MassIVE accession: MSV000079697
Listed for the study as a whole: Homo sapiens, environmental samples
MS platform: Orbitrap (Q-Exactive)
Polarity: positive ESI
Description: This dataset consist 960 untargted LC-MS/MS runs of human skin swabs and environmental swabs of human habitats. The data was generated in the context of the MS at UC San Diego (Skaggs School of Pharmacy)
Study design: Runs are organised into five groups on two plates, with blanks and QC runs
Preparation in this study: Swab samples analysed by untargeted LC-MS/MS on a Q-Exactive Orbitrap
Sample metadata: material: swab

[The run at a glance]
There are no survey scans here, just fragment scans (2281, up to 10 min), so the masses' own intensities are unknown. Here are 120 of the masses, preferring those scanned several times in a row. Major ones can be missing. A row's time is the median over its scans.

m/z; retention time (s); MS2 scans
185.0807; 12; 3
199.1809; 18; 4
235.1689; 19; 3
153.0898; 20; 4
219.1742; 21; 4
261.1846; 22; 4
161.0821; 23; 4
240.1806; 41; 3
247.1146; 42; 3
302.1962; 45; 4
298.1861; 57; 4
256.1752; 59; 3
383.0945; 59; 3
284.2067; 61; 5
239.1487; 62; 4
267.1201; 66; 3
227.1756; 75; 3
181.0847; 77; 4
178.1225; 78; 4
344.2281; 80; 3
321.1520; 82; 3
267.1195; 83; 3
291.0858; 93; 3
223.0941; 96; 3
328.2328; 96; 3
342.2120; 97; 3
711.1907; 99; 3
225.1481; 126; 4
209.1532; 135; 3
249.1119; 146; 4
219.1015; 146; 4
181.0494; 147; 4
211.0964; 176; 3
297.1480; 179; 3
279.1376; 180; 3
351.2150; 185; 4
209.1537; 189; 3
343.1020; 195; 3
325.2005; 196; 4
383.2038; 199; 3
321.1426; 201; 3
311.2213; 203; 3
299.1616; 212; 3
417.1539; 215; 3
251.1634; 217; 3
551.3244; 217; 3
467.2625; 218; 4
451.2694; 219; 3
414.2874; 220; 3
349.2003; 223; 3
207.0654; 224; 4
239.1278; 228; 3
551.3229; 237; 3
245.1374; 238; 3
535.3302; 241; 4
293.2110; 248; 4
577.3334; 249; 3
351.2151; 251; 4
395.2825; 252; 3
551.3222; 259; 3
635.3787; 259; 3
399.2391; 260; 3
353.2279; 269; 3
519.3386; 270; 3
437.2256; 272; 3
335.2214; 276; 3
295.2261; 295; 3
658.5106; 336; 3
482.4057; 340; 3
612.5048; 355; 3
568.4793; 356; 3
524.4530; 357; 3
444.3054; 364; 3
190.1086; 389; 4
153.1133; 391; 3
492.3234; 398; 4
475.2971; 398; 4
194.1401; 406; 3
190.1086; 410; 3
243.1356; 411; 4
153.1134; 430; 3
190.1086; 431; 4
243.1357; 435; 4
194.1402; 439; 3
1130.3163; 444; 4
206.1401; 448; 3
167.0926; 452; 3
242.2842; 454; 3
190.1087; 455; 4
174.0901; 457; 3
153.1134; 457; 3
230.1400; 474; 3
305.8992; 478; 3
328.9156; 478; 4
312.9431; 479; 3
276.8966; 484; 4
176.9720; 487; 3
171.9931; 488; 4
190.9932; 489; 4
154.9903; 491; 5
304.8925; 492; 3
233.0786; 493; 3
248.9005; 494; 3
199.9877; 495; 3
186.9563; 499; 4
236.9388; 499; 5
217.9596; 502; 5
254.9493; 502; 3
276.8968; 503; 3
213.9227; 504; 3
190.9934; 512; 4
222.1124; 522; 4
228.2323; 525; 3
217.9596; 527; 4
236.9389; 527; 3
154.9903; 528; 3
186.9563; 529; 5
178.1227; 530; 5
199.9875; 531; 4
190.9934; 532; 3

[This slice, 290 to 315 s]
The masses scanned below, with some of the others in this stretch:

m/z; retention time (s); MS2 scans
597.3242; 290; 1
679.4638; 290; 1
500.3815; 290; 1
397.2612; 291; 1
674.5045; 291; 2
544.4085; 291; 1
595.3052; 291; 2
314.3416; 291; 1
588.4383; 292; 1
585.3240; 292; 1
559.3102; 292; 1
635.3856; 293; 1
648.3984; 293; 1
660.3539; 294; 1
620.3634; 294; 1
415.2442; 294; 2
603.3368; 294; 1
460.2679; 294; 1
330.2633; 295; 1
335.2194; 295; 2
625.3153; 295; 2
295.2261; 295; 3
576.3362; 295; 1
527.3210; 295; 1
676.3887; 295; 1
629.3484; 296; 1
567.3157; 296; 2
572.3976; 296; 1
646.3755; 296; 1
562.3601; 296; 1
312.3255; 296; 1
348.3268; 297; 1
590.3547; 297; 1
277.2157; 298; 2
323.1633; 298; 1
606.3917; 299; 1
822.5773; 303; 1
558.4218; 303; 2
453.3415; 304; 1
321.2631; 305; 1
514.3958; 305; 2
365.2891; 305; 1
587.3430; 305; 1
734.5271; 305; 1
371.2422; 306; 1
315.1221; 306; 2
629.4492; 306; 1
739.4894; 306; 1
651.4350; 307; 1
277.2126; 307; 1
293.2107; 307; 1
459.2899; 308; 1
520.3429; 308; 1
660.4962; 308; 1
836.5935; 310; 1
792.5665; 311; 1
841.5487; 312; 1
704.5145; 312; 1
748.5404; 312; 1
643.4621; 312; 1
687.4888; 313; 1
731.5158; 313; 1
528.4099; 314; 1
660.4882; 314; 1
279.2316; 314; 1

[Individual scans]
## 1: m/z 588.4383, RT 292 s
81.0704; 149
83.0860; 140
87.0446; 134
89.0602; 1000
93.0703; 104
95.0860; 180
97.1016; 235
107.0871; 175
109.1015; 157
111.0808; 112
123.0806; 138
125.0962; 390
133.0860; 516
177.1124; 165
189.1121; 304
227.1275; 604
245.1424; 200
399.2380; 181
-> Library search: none. No confident formula. Fragments with one fitting formula: 125.0962 C8H13O+, 109.1015 C8H13+, 97.1016 C7H13+, 95.0860 C7H11+, 89.0602 C4H9O2+. Often a marker: 89.0602 (polyethylene glycol unit); isomers are possible.

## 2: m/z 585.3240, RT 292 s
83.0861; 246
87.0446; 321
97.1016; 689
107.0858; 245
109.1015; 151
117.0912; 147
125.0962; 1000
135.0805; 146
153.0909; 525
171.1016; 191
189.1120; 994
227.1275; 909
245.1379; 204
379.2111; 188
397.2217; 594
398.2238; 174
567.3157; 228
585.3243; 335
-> Ion formula probably C30H49O11+.

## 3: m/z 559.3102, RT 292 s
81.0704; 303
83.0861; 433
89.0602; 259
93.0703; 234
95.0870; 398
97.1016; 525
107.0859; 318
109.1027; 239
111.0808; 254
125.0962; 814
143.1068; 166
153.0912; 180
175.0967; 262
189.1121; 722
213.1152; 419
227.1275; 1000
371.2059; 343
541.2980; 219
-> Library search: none. No confident formula. Fragments with one fitting formula: 125.0962 C8H13O+, 107.0859 C8H11+, 97.1016 C7H13+, 83.0861 C6H11+, 81.0704 C6H9+.

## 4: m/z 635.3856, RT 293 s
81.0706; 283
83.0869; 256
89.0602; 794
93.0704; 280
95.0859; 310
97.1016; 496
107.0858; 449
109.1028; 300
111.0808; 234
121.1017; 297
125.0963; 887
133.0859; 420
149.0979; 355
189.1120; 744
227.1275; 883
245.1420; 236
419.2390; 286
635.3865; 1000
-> Ion formula probably C31H56NO12+. The selected precursor is its M+1 isotope peak. Confidence 0.52.

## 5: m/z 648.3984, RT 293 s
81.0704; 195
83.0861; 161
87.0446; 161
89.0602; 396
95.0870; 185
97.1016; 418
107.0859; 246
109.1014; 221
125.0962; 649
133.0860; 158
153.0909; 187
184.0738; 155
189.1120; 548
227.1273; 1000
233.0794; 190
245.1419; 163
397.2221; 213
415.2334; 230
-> Fragment formulas: 227.1273 C12H19O4+, 189.1120 C9H17O4+, 125.0962 C8H13O+, 107.0859 C8H11+, 97.1016 C7H13+, 89.0602 C4H9O2+. Ion formula probably C32H58NO12+.

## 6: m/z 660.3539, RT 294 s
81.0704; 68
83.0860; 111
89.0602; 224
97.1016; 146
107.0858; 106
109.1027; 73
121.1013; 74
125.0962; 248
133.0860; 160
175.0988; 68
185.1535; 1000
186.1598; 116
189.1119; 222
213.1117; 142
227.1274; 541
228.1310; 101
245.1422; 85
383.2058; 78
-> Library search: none. Candidate ion formulas, none certain: C39H50NO8+, score 0.16. Fragments with one fitting formula: 125.0962 C8H13O+, 107.0858 C8H11+, 97.1016 C7H13+, 89.0602 C4H9O2+, 83.0860 C6H11+. Often a marker: 89.0602 (polyethylene glycol unit); isomers are possible.

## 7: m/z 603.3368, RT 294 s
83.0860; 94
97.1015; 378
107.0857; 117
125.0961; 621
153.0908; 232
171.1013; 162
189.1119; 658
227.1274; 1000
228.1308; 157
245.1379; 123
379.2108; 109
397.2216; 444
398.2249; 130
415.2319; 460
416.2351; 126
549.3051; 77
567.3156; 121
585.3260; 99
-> Assigned ions: 227.1274 C12H19O4+, 189.1119 C9H17O4+. Ion formula probably C30H51O12+.

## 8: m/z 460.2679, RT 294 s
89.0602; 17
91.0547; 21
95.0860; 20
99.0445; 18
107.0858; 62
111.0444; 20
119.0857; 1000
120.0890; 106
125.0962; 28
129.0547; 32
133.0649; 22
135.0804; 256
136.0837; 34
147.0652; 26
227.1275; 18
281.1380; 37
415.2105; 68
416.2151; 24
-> Ion formula probably C25H35N5NaO2+. A better scan would help confirm this. Confidence 0.83.

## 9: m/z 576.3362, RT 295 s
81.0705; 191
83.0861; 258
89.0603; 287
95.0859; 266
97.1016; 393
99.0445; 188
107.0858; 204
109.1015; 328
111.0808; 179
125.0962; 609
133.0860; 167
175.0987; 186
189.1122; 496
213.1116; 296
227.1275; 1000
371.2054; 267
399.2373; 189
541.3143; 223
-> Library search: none. Candidate ion formulas, none certain: C28H50NO11+, score 0.38. Fragments with one fitting formula: 125.0962 C8H13O+, 109.1015 C8H13+, 97.1016 C7H13+, 95.0859 C7H11+, 89.0603 C4H9O2+. Often a marker: 89.0603 (polyethylene glycol unit); isomers are possible.

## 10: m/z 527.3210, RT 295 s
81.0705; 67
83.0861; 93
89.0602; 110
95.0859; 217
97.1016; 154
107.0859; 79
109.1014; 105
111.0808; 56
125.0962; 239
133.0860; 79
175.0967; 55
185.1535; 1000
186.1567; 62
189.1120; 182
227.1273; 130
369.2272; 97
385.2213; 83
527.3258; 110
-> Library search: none. Candidate ion formulas, none certain: C28H47O9+, score 0.88. Fragments with one fitting formula: 125.0962 C8H13O+, 109.1014 C8H13+, 97.1016 C7H13+, 95.0859 C7H11+, 89.0602 C4H9O2+.

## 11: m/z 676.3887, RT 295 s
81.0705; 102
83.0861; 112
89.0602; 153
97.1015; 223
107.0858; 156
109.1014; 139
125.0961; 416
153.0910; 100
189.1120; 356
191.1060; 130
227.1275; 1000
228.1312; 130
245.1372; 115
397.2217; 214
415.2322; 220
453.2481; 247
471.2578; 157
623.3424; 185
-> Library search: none. Candidate ion formulas, none certain: C33H58NO13+, score 0.54. If right, neutral C33H54O13, [M+NH4]+. Fragments with one fitting formula: 125.0961 C8H13O+, 109.1014 C8H13+, 107.0858 C8H11+, 97.1015 C7H13+, 89.0602 C4H9O2+. Often a marker: 89.0602 (polyethylene glycol unit); isomers are possible.

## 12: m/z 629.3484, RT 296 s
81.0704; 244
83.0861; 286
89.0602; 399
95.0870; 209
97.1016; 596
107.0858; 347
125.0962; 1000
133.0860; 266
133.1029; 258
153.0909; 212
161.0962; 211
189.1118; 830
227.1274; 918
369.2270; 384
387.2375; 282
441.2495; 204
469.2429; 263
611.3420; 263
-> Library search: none. Candidate ion formulas, none certain: C30H54NaO12+, score 0.08. Fragments with one fitting formula: 125.0962 C8H13O+, 107.0858 C8H11+, 97.1016 C7H13+, 89.0602 C4H9O2+, 83.0861 C6H11+. Often a marker: 89.0602 (polyethylene glycol unit); isomers are possible.

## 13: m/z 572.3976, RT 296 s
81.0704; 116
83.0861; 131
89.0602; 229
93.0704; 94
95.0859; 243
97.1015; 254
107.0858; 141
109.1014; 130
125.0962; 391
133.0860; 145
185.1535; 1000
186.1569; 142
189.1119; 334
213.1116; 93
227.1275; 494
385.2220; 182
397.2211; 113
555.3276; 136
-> Ion formula probably C27H58NO11+. A better scan would help confirm this. Confidence 0.66.
Ranked candidates for C27H54O11 [M+NH4]+:
CCCCCCCCC(=O)OCCOCCOCCOCCOCCOCCOCCOCCOCCO 45%
other 55%

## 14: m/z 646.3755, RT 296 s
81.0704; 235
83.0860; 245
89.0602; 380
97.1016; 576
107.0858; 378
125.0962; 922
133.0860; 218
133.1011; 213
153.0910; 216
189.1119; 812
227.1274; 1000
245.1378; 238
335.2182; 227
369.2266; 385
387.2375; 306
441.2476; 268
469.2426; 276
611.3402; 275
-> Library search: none. Candidate ion formulas, none certain: C30H57NNaO12+, score 0.13. Mass differences fit H2O + NH3 to 611.3402. Fragments with one fitting formula: 125.0962 C8H13O+, 107.0858 C8H11+, 97.1016 C7H13+, 89.0602 C4H9O2+, 83.0860 C6H11+. Often a marker: 89.0602 (polyethylene glycol unit); isomers are possible.

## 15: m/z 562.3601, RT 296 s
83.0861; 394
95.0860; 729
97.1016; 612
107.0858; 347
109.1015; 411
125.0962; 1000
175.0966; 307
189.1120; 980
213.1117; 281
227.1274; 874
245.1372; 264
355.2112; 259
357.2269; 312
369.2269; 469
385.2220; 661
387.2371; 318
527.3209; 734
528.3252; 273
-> Assigned ions: 527.3209 C28H47O9+, 227.1274 C12H19O4+, 189.1120 C9H17O4+, 125.0962 C8H13O+. Ion formula probably C28H52NO10+.

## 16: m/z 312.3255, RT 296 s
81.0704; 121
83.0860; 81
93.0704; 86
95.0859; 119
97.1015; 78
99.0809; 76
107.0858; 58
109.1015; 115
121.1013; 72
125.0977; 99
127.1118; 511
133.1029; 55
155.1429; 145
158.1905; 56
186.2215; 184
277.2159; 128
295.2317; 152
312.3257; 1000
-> Ion formula probably C20H42NO+. Confidence 0.76.

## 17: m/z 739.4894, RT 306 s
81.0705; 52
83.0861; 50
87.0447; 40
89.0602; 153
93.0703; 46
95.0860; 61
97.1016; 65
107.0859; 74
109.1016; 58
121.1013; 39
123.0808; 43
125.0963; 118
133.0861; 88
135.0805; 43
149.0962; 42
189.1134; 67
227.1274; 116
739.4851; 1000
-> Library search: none. No confident formula. Fragments with one fitting formula: 125.0963 C8H13O+, 107.0859 C8H11+, 97.1016 C7H13+, 95.0860 C7H11+, 89.0602 C4H9O2+. Often a marker: 89.0602 (polyethylene glycol unit); isomers are possible.

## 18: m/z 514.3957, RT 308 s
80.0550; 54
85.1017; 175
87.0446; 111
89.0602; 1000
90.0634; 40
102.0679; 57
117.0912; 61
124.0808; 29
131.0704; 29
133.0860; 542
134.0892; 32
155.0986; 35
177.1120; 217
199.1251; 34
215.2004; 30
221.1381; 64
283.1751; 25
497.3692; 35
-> Fragments: 177.1120 C8H17O4+, 89.0602 C4H9O2+. Tentatively CCCCCCCCCOCCOCCOCCOCCOCCOCCOCCOCCO (C25H52O9, [M+NH4]+). Confidence 0.63. Likely class: Organooxygen compounds.
Ranked candidates for C25H52O9 [M+NH4]+:
CCCCCCCCCOCCOCCOCCOCCOCCOCCOCCOCCO 63%
other 37%

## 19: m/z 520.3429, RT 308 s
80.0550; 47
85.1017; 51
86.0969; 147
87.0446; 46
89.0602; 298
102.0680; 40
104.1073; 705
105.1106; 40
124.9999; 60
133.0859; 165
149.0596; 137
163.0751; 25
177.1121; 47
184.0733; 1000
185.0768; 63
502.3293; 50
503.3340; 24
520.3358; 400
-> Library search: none. No confident formula. Fragments with one fitting formula: 104.1073 C5H14NO+, 89.0602 C4H9O2+, 86.0969 C5H12N+, 85.1017 C6H13+. Often a marker: 104.1073 (choline), 89.0602 (polyethylene glycol unit); isomers are possible.

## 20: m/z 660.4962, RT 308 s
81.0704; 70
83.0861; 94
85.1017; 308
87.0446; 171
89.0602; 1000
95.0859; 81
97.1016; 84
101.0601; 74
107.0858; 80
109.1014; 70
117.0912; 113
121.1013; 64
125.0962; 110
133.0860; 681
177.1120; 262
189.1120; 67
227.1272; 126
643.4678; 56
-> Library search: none. No confident formula. Fragments with one fitting formula: 125.0962 C8H13O+, 117.0912 C6H13O2+, 89.0602 C4H9O2+, 87.0446 C4H7O2+, 85.1017 C6H13+. Often a marker: 89.0602 (polyethylene glycol unit); isomers are possible.

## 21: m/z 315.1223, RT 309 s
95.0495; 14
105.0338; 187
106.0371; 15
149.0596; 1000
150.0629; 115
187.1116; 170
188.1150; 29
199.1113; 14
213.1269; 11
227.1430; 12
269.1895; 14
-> [M+H]+ of C18H18O5; probably Diethylene glycol dibenzoate, O=C(OCCOCCOC(=O)c1ccccc1)c1ccccc1 or a near isomer. Confidence 0.88.
Ranked candidates for C18H18O5 [M+H]+:
Diethylene glycol dibenzoate, O=C(OCCOCCOC(=O)c1ccccc1)c1ccccc1 42%
other 58%

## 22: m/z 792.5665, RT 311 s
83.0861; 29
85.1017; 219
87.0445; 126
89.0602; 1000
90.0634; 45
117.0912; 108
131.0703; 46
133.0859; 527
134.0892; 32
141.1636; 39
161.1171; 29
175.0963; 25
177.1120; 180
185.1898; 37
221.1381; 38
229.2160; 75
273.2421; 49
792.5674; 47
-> Tentatively CCCCCCCCCCOCCOCCOCCOCCOCCOCCOCCOCCOCCOCCOCCOCCOCCOCCO or a related isomer (C38H78O15, [M+NH4]+). Confidence 0.69.

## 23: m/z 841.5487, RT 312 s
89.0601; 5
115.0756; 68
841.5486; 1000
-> C40H82NaO16+; most likely C40H82O16 as [M+Na]+. No structure assigned. This ion alone may not settle the call. Confidence 0.78.

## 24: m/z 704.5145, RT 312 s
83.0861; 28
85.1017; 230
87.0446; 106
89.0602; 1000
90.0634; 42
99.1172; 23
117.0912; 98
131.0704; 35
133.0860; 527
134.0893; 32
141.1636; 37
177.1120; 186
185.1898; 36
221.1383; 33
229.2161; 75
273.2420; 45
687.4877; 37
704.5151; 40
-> Fragments: 177.1120 C8H17O4+, 89.0602 C4H9O2+, 87.0446 C4H7O2+, 85.1017 C6H13+. Tentatively CCCCCCCCCCOCCOCCOCCOCCOCCOCCOCCOCCOCCOCCOCCOCCO or a related isomer (C34H70O13, [M+NH4]+). Confidence 0.54.

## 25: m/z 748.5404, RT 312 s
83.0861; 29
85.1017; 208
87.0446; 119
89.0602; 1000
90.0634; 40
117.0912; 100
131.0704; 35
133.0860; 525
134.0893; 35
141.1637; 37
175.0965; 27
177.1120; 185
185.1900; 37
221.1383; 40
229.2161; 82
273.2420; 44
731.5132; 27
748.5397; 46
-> Tentatively CCCCCCCCCCOCCOCCOCCOCCOCCOCCOCCOCCOCCOCCOCCOCCOCCO or a related isomer (C36H74O14, [M+NH4]+). Confidence 0.58. Likely class: Organooxygen compounds.

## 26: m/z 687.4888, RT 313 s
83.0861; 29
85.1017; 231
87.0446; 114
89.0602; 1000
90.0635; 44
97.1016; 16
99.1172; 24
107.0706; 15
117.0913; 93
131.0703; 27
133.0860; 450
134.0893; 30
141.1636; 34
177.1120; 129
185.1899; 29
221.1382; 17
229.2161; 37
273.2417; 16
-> Elutes with scan 24, and together they fit one molecule, C34H70O13, as [M+NH4]+ there and [M+H]+ here. Tentatively CCCCCCCCCCOCCOCCOCCOCCOCCOCCOCCOCCOCCOCCOCCOCCO or a related isomer (C34H70O13, [M+H]+). Confidence 0.69.

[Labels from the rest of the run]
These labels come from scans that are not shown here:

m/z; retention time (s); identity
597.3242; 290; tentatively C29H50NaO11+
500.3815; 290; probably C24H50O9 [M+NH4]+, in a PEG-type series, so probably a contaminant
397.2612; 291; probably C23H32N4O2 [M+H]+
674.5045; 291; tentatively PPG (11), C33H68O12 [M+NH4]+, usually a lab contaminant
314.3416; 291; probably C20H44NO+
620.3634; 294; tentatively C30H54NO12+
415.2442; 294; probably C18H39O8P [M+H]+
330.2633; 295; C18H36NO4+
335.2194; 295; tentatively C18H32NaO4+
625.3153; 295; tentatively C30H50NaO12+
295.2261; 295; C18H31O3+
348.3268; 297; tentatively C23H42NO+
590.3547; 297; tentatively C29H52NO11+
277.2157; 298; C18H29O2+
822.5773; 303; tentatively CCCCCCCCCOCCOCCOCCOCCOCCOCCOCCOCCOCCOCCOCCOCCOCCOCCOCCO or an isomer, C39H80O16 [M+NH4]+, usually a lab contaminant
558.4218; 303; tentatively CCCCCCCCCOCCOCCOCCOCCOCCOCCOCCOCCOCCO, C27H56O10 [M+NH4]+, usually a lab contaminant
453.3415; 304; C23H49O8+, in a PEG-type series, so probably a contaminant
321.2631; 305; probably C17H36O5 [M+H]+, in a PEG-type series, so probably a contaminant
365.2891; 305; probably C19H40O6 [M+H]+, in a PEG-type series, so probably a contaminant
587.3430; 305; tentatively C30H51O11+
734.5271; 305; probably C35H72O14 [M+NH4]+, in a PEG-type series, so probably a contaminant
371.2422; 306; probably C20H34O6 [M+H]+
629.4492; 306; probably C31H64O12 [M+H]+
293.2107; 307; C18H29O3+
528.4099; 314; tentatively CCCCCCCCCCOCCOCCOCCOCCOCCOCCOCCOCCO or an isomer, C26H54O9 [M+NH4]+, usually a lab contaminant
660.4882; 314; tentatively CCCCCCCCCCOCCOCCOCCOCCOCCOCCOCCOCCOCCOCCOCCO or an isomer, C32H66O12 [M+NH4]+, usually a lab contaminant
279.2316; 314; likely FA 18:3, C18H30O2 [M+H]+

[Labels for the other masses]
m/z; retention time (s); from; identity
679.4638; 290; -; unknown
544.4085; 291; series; probably an ethoxylated polymer, in a series with steps of C2H4O
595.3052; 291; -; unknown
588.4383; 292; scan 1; unknown
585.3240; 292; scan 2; tentatively C30H49O11+
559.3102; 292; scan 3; unknown
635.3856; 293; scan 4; perhaps an isotope peak of C31H56NO12+
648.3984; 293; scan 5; tentatively C32H58NO12+
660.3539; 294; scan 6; unknown
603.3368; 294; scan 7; tentatively C30H51O12+
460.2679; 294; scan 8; tentatively C25H35N5NaO2+
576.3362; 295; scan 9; unknown
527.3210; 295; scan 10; unknown
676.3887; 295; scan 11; unknown
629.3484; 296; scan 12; unknown
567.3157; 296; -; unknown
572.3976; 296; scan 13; tentatively C27H58NO11+
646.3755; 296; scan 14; unknown
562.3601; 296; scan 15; tentatively C28H52NO10+
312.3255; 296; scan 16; tentatively C20H42NO+
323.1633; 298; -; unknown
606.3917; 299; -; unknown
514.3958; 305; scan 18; tentatively CCCCCCCCCOCCOCCOCCOCCOCCOCCOCCOCCO, C25H52O9 [M+NH4]+, usually a lab contaminant
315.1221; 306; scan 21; likely Diethylene glycol dibenzoate or an isomer, C18H18O5 [M+H]+, usually a lab contaminant
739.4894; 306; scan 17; unknown
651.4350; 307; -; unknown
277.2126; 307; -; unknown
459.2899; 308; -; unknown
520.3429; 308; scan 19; unknown
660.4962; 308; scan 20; unknown
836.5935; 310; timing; probably [M+NH4]+ of the molecule that gives 841.5487 (C40H82O16)
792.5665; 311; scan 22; tentatively CCCCCCCCCCOCCOCCOCCOCCOCCOCCOCCOCCOCCOCCOCCOCCOCCOCCO or an isomer, C38H78O15 [M+NH4]+, usually a lab contaminant
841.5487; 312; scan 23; probably C40H82O16 [M+Na]+
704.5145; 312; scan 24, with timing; probably [M+NH4]+ of the molecule that gives 687.4888 (C34H70O13), usually a lab contaminant
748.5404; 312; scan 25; tentatively CCCCCCCCCCOCCOCCOCCOCCOCCOCCOCCOCCOCCOCCOCCOCCOCCO or an isomer, C36H74O14 [M+NH4]+, usually a lab contaminant
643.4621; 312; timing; probably [M+H]+ of the molecule that gives 660.4882 (tentatively CCCCCCCCCCOCCOCCOCCOCCOCCOCCOCCOCCOCCOCCOCCO or an isomer), usually a lab contaminant
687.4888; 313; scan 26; tentatively CCCCCCCCCCOCCOCCOCCOCCOCCOCCOCCOCCOCCOCCOCCOCCO or an isomer, C34H70O13 [M+H]+, usually a lab contaminant
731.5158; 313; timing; probably [M+H]+ of the molecule that gives 748.5404 (C36H74O14), usually a lab contaminant

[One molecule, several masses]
- At 312 s, 2 masses probably come from one molecule, C40H82O16: 841.5487 [M+Na]+ and 836.5935 [M+NH4]+.
- At 312 s, 2 masses probably come from one molecule, tentatively CCCCCCCCCCOCCOCCOCCOCCOCCOCCOCCOCCOCCOCCOCCOCCOCCO or an isomer (C36H74O14), usually a lab contaminant: 748.5404 [M+NH4]+ and 731.5158 [M+H]+.
- At 313 s, 2 masses probably come from one molecule, tentatively CCCCCCCCCCOCCOCCOCCOCCOCCOCCOCCOCCOCCOCCOCCOCCO or an isomer (C34H70O13), usually a lab contaminant: 687.4888 [M+H]+ and 704.5145 [M+NH4]+.
- At 314 s, 2 masses probably come from one molecule, tentatively CCCCCCCCCCOCCOCCOCCOCCOCCOCCOCCOCCOCCOCCOCCO or an isomer (C32H66O12), usually a lab contaminant: 660.4882 [M+NH4]+ and 643.4621 [M+H]+.